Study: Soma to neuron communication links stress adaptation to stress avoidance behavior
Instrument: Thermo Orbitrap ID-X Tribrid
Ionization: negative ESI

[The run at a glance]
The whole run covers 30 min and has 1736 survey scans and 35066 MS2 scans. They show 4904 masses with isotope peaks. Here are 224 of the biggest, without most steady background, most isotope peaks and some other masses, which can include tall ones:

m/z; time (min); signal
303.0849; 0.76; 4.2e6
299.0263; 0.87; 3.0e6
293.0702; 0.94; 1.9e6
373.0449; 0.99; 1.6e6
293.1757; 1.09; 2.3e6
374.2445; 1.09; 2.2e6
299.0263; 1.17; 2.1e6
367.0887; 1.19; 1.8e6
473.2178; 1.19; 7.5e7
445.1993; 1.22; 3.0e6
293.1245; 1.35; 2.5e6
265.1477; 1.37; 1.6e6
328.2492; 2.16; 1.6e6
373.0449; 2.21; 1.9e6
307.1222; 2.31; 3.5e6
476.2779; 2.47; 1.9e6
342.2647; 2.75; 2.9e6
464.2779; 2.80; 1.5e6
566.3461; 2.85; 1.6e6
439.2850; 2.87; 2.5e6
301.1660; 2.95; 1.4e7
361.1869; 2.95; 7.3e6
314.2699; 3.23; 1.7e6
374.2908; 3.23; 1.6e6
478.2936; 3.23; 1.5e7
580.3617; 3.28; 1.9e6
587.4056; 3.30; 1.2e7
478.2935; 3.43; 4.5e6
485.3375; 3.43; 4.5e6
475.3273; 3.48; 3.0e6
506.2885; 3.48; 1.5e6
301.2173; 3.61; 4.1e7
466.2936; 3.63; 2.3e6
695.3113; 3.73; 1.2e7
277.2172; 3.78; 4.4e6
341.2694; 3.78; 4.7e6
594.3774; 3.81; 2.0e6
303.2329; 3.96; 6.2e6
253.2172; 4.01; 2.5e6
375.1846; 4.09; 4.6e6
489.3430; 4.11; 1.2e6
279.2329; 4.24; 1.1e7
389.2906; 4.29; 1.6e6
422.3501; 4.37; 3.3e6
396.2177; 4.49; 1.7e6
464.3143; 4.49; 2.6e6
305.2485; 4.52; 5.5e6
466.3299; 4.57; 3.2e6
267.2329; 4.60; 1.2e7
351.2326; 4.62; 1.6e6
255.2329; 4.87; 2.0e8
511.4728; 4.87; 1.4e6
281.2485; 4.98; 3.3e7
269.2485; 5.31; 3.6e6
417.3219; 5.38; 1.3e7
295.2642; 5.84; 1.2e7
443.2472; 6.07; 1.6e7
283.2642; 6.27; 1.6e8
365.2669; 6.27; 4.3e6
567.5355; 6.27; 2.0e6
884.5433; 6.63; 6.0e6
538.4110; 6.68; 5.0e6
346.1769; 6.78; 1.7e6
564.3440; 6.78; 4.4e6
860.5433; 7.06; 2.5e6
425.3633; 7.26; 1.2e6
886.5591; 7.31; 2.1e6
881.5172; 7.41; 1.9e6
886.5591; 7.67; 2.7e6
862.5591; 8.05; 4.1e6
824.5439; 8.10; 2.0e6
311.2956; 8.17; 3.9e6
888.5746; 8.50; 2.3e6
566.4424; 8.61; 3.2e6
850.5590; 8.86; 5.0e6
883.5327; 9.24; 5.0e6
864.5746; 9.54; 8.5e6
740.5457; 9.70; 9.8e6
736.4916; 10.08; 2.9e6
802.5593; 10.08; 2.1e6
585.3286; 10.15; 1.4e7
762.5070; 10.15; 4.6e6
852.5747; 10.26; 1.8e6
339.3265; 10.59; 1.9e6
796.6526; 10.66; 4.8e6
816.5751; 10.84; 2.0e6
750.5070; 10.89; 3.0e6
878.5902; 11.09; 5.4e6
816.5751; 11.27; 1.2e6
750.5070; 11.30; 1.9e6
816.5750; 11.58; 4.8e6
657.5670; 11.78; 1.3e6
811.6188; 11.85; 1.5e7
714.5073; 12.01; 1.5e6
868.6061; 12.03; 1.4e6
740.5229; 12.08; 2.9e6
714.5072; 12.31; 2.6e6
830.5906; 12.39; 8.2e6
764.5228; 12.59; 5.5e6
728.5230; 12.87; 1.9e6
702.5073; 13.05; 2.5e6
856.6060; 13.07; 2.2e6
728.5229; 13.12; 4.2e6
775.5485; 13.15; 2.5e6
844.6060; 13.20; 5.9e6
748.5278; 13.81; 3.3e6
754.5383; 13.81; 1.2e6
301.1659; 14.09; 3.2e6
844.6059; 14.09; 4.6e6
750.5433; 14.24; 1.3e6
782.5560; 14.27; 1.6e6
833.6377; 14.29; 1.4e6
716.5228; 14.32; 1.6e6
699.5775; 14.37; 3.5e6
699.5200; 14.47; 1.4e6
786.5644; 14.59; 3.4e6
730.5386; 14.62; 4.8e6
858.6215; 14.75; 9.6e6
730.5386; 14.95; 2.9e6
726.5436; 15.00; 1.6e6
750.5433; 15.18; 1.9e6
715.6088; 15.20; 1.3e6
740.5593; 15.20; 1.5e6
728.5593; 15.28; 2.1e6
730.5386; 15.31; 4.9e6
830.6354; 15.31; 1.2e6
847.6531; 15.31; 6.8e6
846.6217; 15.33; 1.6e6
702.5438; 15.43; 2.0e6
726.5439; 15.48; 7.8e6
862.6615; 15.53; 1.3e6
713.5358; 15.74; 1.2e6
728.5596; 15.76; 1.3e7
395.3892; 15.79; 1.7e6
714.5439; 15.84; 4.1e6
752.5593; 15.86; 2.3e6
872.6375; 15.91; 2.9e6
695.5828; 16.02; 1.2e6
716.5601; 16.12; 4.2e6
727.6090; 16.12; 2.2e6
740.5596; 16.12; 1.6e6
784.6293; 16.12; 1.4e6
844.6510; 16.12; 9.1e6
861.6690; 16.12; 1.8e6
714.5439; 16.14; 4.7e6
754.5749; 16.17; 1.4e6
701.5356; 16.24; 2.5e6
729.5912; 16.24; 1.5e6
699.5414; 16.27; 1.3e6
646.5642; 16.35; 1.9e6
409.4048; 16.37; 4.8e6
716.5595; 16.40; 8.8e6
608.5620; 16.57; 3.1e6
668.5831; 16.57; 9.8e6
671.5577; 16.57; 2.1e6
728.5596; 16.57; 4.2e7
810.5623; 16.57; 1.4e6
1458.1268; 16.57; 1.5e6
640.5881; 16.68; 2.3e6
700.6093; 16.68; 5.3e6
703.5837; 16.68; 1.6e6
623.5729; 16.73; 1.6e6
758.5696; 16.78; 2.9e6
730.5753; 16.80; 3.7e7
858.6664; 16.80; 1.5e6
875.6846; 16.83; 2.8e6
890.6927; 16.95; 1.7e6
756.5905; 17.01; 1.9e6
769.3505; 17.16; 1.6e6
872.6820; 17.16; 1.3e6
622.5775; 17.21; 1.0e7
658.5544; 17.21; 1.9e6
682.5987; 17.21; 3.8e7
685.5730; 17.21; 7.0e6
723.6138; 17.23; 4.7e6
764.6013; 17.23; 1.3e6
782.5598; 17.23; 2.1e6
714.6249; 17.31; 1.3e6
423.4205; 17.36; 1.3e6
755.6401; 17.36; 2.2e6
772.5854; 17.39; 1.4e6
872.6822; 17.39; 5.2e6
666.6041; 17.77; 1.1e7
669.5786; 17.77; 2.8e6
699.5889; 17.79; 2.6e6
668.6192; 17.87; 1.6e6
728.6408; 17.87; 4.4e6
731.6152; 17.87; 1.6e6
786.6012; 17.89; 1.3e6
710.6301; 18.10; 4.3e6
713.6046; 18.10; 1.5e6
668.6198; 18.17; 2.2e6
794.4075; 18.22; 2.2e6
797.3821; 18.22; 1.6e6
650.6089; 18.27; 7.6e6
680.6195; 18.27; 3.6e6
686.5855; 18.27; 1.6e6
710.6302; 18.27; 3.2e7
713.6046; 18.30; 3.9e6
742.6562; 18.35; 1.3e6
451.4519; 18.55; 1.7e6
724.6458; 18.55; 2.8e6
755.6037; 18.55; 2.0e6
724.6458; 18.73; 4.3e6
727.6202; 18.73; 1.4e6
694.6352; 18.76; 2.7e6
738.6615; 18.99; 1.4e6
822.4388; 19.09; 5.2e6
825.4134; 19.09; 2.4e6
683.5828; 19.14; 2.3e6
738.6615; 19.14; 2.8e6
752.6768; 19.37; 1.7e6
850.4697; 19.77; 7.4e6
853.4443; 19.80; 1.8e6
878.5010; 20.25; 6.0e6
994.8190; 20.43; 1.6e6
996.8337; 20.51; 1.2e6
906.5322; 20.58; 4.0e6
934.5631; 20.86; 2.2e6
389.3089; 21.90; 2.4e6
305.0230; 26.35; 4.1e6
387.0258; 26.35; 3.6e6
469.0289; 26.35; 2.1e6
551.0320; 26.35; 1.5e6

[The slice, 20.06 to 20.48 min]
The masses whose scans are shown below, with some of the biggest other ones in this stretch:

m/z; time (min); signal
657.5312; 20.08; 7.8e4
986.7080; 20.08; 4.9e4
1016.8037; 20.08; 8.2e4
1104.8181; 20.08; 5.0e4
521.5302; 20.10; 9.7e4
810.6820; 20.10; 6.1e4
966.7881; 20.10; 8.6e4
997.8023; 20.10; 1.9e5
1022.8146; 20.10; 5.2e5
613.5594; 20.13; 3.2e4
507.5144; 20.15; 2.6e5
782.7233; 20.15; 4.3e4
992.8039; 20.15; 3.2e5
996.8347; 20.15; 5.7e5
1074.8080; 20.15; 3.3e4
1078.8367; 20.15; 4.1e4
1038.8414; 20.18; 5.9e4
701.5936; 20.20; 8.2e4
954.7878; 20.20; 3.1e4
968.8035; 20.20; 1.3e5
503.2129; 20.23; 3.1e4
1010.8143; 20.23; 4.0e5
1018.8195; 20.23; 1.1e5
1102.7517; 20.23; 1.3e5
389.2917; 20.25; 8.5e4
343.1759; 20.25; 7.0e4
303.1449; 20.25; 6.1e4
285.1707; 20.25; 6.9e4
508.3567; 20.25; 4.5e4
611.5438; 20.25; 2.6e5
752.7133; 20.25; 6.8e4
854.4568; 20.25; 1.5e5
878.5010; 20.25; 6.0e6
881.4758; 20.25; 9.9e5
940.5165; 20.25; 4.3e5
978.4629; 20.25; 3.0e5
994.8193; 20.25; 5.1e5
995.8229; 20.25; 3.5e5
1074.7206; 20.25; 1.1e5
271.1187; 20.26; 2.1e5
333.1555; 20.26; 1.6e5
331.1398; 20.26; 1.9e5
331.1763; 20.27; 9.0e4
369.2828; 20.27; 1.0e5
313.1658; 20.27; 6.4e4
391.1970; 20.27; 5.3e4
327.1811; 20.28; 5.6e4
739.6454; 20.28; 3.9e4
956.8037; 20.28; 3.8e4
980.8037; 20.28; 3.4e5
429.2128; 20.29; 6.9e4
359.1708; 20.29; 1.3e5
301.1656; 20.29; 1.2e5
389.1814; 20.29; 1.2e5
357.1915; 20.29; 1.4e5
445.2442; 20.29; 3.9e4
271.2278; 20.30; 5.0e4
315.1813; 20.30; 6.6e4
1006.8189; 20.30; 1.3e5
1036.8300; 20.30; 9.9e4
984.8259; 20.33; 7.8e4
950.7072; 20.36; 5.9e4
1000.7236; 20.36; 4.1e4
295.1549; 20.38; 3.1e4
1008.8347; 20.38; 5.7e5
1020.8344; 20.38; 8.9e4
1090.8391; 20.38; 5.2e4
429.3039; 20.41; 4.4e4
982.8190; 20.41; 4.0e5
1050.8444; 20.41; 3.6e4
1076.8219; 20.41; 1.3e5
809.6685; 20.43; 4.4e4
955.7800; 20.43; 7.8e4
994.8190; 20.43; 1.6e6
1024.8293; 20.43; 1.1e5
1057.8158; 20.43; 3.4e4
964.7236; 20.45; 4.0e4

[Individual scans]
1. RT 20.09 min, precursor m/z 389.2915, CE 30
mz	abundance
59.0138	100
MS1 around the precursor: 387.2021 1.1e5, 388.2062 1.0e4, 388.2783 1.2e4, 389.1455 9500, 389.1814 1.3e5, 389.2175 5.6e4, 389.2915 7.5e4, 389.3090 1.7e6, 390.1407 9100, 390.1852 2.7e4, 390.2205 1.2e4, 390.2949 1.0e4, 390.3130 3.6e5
Ion formula C21H41O6-; adduct and structure open. A better scan would help confirm this. Confidence 0.95. The spectrum may be mixed.
Fragment ions: 59.0138 C2H3O2-

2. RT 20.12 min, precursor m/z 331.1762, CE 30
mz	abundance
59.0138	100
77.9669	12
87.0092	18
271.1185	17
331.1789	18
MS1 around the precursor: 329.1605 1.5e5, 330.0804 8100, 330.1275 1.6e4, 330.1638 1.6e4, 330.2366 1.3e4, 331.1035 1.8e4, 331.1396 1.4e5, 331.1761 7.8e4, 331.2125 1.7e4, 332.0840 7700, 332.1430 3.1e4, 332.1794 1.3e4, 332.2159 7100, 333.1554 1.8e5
Ion formula C16H27O7-; adduct and structure open. Confidence 0.98.
Fragment ions: 59.0138 C2H3O2-; 87.0092 C3H3O3-; 271.1185 C13H19O6-; 331.1789 precursor

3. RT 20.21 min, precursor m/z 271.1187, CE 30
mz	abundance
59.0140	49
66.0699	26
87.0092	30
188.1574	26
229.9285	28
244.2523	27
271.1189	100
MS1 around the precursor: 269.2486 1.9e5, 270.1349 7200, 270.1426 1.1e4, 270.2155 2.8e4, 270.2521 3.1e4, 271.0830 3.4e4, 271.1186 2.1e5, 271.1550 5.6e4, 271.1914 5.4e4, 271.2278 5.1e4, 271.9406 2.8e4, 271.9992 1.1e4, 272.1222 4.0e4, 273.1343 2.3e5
Ion formula C13H19O6-; adduct and structure open. A better scan would help confirm this.

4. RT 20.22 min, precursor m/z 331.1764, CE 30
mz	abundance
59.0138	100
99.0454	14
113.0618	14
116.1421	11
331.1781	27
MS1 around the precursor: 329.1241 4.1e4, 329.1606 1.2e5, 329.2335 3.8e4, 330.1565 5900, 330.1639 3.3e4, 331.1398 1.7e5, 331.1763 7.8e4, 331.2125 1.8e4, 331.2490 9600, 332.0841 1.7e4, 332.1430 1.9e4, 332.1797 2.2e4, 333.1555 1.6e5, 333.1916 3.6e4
Ion formula C16H27O7-; adduct and structure open. A better scan would help confirm this. Confidence 0.96. The spectrum may be mixed.
Fragment ions: 59.0138 C2H3O2-; 99.0454 C5H7O2-; 113.0618 C6H9O2-; 331.1781 precursor

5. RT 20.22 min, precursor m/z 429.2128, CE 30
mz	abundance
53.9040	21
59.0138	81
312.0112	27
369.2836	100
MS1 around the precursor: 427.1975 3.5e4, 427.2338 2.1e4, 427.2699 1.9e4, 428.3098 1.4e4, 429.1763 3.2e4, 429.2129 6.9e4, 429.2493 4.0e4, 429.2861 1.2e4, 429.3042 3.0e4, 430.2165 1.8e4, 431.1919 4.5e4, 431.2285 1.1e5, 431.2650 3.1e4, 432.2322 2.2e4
Best ion formula, uncertain: C21H33O9-. This ion alone may not settle the call. Some main peaks are unassigned, so the spectrum may be mixed. The spectrum may be mixed.

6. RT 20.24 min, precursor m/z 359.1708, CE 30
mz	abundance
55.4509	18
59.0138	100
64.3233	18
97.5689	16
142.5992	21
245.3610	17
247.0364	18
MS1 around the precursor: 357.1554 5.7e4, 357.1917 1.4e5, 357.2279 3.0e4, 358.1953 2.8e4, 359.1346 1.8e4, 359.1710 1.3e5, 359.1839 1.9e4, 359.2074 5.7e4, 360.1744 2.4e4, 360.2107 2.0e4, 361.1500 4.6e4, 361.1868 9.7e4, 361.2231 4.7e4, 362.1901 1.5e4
Ion formula C17H27O8-; adduct and structure open. A better scan would help confirm this. Some main peaks are unassigned, so the spectrum may be mixed.

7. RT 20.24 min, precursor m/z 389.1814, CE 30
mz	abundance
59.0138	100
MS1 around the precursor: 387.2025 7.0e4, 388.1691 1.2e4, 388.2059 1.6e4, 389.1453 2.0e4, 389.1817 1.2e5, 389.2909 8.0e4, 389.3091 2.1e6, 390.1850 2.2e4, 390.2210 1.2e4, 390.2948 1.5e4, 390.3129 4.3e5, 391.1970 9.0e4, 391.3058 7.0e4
Best ion formula, uncertain: C18H29O9-. Confidence 0.67. The spectrum may be mixed.
Fragment ions: 59.0138 C2H3O2-

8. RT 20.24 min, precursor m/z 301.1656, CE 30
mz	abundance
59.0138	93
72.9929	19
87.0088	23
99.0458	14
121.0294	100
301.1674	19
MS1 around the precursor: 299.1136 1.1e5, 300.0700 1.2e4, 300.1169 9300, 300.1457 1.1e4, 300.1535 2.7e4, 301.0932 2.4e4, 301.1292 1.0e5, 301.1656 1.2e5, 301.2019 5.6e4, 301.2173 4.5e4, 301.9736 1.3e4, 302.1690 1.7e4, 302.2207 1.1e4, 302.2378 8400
Ion formula C15H25O6-; adduct and structure open. Confidence 0.98.
Fragment ions: 59.0138 C2H3O2-; 72.9929 C2HO3-; 87.0088 C3H3O3-; 99.0458 C5H7O2-; 121.0294 C7H5O2-; 301.1674 precursor

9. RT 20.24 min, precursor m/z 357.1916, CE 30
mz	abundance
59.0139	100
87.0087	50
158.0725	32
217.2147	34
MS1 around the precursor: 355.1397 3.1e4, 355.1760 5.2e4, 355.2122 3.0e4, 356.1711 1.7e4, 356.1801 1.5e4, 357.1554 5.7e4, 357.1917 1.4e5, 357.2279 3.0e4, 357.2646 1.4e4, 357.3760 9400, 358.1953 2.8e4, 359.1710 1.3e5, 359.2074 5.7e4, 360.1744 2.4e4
Ion formula C18H29O7-; adduct and structure open. Confidence 0.93.
Fragment ions: 59.0139 C2H3O2-; 87.0087 C3H3O3-

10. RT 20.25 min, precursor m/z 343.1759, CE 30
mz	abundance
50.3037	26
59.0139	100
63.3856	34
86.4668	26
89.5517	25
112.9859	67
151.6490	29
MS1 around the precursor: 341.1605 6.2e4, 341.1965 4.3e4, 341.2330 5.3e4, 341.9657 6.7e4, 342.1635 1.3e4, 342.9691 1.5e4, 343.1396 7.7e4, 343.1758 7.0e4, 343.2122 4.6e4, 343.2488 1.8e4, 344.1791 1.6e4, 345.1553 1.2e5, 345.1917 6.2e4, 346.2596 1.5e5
Best ion formula, uncertain: C17H27O7-. A better scan would help confirm this. Some main peaks are unassigned, so the spectrum may be mixed. The spectrum may be mixed.

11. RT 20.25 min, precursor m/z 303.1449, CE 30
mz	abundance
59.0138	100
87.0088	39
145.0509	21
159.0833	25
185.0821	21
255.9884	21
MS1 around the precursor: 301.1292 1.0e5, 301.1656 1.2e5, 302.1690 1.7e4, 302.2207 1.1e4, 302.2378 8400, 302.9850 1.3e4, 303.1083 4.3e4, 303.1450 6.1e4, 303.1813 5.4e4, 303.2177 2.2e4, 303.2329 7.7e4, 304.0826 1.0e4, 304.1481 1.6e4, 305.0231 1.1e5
Best ion formula, uncertain: C14H23O7-. Confidence 0.62. The spectrum may be mixed.
Fragment ions: 59.0138 C2H3O2-; 87.0088 C3H3O3-; 145.0509 C6H9O4-; 185.0821 C9H13O4-

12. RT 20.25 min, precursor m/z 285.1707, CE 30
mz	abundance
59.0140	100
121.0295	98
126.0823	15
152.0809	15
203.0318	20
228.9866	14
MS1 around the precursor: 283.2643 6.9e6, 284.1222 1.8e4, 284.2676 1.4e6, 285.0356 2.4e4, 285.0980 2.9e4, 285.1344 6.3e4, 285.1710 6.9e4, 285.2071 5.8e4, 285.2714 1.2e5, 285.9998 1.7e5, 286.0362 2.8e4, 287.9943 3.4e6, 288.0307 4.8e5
Best ion formula, uncertain: C15H25O5-. Confidence 0.57. The spectrum may be mixed.
Fragment ions: 59.0140 C2H3O2-; 121.0295 C7H5O2-

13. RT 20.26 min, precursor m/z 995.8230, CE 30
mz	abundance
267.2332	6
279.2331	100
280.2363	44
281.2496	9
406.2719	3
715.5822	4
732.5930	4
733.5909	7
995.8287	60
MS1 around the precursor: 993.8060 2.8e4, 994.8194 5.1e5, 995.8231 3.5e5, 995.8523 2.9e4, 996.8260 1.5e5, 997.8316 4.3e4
Tentatively CCCCCCC=CCCCCCCCCCC(=O)OC(COC=CCCCCCCCCCCCCCCCCCCCCCCCCCC)COP(=O)(O)OCCNC(=O)CCCCCCC or a related isomer (C59H114NO8P, [M-H]-). The selected precursor is its M+1 isotope peak. Confidence 0.52.

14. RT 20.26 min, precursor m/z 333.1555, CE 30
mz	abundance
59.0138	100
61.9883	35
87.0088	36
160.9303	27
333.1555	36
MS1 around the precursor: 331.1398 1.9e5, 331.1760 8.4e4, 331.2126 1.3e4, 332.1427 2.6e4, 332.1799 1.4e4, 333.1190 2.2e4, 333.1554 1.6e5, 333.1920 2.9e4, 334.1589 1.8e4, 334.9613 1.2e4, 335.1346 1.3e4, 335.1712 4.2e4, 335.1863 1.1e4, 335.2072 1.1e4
Best ion formula, uncertain: C15H25O8-. Confidence 0.64.
Fragment ions: 59.0138 C2H3O2-; 87.0088 C3H3O3-; 333.1555 precursor

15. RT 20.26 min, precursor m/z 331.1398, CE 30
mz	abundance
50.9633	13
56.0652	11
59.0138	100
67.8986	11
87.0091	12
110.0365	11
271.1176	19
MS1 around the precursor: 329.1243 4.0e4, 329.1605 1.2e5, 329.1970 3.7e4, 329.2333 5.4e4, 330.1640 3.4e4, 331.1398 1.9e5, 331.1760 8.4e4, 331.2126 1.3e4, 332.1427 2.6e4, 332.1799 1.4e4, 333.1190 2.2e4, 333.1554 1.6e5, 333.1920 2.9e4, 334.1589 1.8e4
Ion formula C15H23O8-; adduct and structure open. Confidence 0.99.
Fragment ions: 59.0138 C2H3O2-; 87.0091 C3H3O3-; 110.0365 C6H6O2-•

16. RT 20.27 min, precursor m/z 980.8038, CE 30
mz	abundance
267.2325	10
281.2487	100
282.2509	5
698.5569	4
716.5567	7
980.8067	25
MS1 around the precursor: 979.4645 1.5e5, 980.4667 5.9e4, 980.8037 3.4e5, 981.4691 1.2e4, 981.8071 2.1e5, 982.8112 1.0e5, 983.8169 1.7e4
Ion C58H111NO8P-, likely [M-H]- of C58H112NO8P; structure open. Confidence 0.81. Class: Glycerophospholipids.
Ranked candidates for C58H112NO8P [M-H]-: CCCCCCCCC=CCCCCCCCC(=O)OC(COC=CCCCCCCCCCCCCC(C)C)COP(=O)(O)OCCNC(=O)CCCCCCCCCCCCCCCCC, p=0.16; other, p=0.84
Fragment ions: 267.2325 C17H31O2-; 281.2487 C18H33O2-; 980.8067 precursor

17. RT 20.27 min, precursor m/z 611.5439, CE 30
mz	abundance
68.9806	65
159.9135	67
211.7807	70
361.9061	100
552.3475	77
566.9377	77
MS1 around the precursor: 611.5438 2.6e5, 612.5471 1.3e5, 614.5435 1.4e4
Likely inorganic or metal-containing ion. Confidence 0.65.

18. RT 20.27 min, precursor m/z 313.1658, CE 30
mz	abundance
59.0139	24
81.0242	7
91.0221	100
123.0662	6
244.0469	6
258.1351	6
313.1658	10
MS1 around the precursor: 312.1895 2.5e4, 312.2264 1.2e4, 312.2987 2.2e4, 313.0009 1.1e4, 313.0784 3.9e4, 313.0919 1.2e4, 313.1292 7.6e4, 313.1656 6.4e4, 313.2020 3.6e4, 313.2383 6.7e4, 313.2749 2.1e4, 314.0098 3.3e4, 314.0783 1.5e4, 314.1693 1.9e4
No confident formula. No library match. The spectrum may be mixed.

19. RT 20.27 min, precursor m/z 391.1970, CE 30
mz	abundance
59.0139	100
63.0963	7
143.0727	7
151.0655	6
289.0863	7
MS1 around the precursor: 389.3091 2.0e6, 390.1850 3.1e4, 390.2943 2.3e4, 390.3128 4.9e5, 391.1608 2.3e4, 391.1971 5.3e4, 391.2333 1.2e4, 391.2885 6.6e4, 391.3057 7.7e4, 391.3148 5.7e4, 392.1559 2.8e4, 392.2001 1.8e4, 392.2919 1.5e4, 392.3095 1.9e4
Best ion formula, uncertain: C18H31O9-. Confidence 0.67. The spectrum may be mixed.
Fragment ions: 59.0139 C2H3O2-

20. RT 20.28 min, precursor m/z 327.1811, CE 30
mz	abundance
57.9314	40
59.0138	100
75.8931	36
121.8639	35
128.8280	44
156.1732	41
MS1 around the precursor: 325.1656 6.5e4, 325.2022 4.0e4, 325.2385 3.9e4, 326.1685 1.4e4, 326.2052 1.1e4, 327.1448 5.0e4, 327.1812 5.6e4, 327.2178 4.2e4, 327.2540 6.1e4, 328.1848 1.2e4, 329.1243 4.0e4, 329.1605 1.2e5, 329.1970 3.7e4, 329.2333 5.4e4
Best ion formula, uncertain: C17H27O6-. A better scan would help confirm this. The spectrum may be mixed.

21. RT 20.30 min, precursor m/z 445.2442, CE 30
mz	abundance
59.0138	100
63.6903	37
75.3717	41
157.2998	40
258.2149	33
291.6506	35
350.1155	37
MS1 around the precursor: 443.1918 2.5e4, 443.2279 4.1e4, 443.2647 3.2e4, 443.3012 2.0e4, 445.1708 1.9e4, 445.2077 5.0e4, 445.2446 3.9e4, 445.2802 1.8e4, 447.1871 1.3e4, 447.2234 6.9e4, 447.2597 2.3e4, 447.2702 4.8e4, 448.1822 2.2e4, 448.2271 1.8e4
Best ion formula, uncertain: C22H37O9-. This ion alone may not settle the call. Some main peaks are unassigned, so the spectrum may be mixed. The spectrum may be mixed.

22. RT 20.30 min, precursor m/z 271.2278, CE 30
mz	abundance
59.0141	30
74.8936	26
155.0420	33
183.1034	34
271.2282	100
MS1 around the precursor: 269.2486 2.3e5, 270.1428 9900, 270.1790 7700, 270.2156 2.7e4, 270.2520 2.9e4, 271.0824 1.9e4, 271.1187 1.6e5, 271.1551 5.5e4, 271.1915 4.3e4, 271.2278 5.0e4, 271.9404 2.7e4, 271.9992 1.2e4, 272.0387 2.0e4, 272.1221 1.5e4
Best ion formula, uncertain: C16H31O3-. A better scan would help confirm this. The spectrum may be mixed.

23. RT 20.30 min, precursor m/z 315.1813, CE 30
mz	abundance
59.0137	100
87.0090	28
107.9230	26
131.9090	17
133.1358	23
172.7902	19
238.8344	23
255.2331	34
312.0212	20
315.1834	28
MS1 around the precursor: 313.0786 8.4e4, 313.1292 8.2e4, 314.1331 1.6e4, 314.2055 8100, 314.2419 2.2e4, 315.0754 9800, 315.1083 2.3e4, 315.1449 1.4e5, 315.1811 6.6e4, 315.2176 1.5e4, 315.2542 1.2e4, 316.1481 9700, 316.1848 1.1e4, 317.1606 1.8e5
Ion formula C16H27O6-; adduct and structure open. A better scan would help confirm this. The spectrum may be mixed.

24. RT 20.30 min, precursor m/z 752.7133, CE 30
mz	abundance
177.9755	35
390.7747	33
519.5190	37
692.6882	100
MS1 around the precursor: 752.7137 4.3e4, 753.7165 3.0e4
Best ion formula, uncertain: C47H94NO5-.

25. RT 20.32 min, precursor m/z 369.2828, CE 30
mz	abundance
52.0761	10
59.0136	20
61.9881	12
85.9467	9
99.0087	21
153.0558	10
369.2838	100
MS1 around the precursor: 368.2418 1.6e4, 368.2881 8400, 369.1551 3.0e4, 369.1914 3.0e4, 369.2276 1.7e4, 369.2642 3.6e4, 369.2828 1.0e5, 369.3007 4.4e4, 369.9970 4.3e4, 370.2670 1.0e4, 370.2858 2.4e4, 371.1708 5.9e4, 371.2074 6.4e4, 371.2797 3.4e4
Best ion formula, uncertain: C22H41O2S-. Possibly formed in the source. The spectrum may be mixed.

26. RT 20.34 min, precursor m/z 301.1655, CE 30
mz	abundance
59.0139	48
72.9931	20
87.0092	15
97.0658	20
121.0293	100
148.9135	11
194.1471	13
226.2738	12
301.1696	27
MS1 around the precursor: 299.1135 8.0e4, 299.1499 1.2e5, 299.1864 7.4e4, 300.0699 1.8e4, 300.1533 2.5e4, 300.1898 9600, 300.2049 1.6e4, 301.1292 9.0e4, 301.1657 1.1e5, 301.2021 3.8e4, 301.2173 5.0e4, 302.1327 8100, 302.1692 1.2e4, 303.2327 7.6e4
Ion formula C15H25O6-; adduct and structure open. Confidence 0.96.
Fragment ions: 59.0139 C2H3O2-; 72.9931 C2HO3-; 87.0092 C3H3O3-; 97.0658 C6H9O-; 121.0293 C7H5O2-

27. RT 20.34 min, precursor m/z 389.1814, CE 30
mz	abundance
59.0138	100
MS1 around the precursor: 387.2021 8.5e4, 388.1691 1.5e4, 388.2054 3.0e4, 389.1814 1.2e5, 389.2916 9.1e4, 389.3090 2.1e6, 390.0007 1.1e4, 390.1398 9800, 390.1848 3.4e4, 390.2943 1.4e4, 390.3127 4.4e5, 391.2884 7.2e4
Ion formula C18H29O9-; adduct and structure open. Confidence 0.90.
Fragment ions: 59.0138 C2H3O2-

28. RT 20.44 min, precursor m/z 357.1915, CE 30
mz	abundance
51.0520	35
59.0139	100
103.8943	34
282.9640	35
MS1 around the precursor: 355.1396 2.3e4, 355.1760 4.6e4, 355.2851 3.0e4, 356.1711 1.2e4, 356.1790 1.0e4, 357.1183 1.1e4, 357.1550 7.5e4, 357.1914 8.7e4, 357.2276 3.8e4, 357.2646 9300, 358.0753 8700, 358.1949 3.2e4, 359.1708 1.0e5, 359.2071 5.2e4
Ion formula C18H29O7-; adduct and structure open. Some main peaks are unassigned, so the spectrum may be mixed. The spectrum may be mixed.

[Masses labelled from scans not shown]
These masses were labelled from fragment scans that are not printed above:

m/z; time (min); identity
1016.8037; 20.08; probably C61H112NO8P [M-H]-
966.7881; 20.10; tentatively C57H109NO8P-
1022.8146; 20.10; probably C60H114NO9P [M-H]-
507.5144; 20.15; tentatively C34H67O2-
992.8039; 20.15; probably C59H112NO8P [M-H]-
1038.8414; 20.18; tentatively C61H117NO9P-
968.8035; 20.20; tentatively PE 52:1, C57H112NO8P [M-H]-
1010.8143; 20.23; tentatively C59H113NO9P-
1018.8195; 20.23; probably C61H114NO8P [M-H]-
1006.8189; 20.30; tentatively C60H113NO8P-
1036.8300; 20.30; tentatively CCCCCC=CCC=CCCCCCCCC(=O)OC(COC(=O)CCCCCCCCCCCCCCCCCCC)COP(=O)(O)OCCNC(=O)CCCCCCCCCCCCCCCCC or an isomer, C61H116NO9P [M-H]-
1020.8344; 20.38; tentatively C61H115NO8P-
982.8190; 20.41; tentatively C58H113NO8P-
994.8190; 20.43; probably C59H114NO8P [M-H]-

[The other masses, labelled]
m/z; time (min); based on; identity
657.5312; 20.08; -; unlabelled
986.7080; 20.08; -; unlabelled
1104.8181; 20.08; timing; probably [M-H+CH3COONa]- of the molecule that gives 1022.8146 (C60H114NO9P)
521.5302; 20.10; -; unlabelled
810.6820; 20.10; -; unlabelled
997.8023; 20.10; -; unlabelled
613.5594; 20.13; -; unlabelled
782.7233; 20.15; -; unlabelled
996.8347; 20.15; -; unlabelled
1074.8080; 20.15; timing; probably [M-H+CH3COONa]- of the molecule that gives 992.8039 (C59H112NO8P)
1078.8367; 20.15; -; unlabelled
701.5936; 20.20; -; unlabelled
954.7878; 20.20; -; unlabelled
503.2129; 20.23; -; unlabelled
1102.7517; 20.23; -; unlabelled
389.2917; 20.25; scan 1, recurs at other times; probably C21H41O6- (the spectrum may be mixed) (perhaps background, or a peak's tail)
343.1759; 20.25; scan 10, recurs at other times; tentatively C17H27O7- (the spectrum may be mixed) (perhaps background, or a peak's tail)
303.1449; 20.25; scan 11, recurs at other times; tentatively C14H23O7- (the spectrum may be mixed) (perhaps background, or a peak's tail)
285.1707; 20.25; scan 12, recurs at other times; tentatively C15H25O5- (the spectrum may be mixed) (perhaps background, or a peak's tail)
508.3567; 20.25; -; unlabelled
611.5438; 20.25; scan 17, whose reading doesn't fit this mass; unlabelled
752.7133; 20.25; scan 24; tentatively C47H94NO5-
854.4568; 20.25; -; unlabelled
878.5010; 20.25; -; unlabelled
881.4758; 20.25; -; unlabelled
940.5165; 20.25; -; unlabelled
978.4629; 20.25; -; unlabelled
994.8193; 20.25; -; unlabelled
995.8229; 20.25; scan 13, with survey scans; probably an isotope peak of 994.8193
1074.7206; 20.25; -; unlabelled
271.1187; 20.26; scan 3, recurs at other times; probably C13H19O6- (perhaps background, or a peak's tail)
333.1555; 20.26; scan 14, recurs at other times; tentatively C15H25O8- (perhaps background, or a peak's tail)
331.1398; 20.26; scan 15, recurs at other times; C15H23O8- (perhaps background, or a peak's tail)
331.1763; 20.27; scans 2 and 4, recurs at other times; C16H27O7- (perhaps background, or a peak's tail)
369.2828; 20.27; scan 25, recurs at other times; tentatively C22H41O2S- (the spectrum may be mixed) (perhaps background, or a peak's tail)
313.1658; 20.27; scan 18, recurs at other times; unlabelled (perhaps background, or a peak's tail)
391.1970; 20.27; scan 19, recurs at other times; tentatively C18H31O9- (the spectrum may be mixed) (perhaps background, or a peak's tail)
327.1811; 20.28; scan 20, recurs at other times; tentatively C17H27O6- (the spectrum may be mixed) (perhaps background, or a peak's tail)
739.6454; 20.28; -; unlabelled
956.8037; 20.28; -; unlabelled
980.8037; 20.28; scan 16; probably C58H112NO8P [M-H]-
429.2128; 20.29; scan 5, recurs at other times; tentatively C21H33O9- (the spectrum may be mixed) (perhaps background, or a peak's tail)
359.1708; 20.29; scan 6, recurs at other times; probably C17H27O8- (the spectrum may be mixed) (perhaps background, or a peak's tail)
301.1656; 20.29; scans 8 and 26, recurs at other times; C15H25O6- (perhaps background, or a peak's tail)
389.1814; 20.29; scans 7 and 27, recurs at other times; tentatively C18H29O9- (the spectrum may be mixed) (perhaps background, or a peak's tail)
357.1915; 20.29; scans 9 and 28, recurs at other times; C18H29O7- (perhaps background, or a peak's tail)
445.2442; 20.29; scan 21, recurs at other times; tentatively C22H37O9- (the spectrum may be mixed) (perhaps background, or a peak's tail)
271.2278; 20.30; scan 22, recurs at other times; tentatively C16H31O3- (the spectrum may be mixed) (perhaps background, or a peak's tail)
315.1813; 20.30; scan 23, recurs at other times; probably C16H27O6- (the spectrum may be mixed) (perhaps background, or a peak's tail)
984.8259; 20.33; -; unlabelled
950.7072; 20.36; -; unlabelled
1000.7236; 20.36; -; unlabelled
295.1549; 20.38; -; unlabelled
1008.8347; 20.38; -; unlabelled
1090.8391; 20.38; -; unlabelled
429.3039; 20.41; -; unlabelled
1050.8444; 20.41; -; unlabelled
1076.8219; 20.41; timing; probably [M-H+CH3COONa]- of the molecule that gives 994.8190 (C59H114NO8P)
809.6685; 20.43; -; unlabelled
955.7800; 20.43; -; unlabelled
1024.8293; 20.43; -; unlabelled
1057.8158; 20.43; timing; probably [M+NO3]- of the molecule that gives 994.8190 (C59H114NO8P)
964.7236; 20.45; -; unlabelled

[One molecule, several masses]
- At 20.10 min, 2 masses probably come from one molecule, C60H114NO9P: 1022.8146 [M-H]- and 1104.8181 [M-H+CH3COONa]-.
- At 20.15 min, 2 masses probably come from one molecule, C59H112NO8P: 992.8039 [M-H]- and 1074.8080 [M-H+CH3COONa]-.
- At 20.43 min, 3 masses probably come from one molecule, C59H114NO8P: 994.8190 [M-H]-, 1057.8158 [M+NO3]- and 1076.8219 [M-H+CH3COONa]-.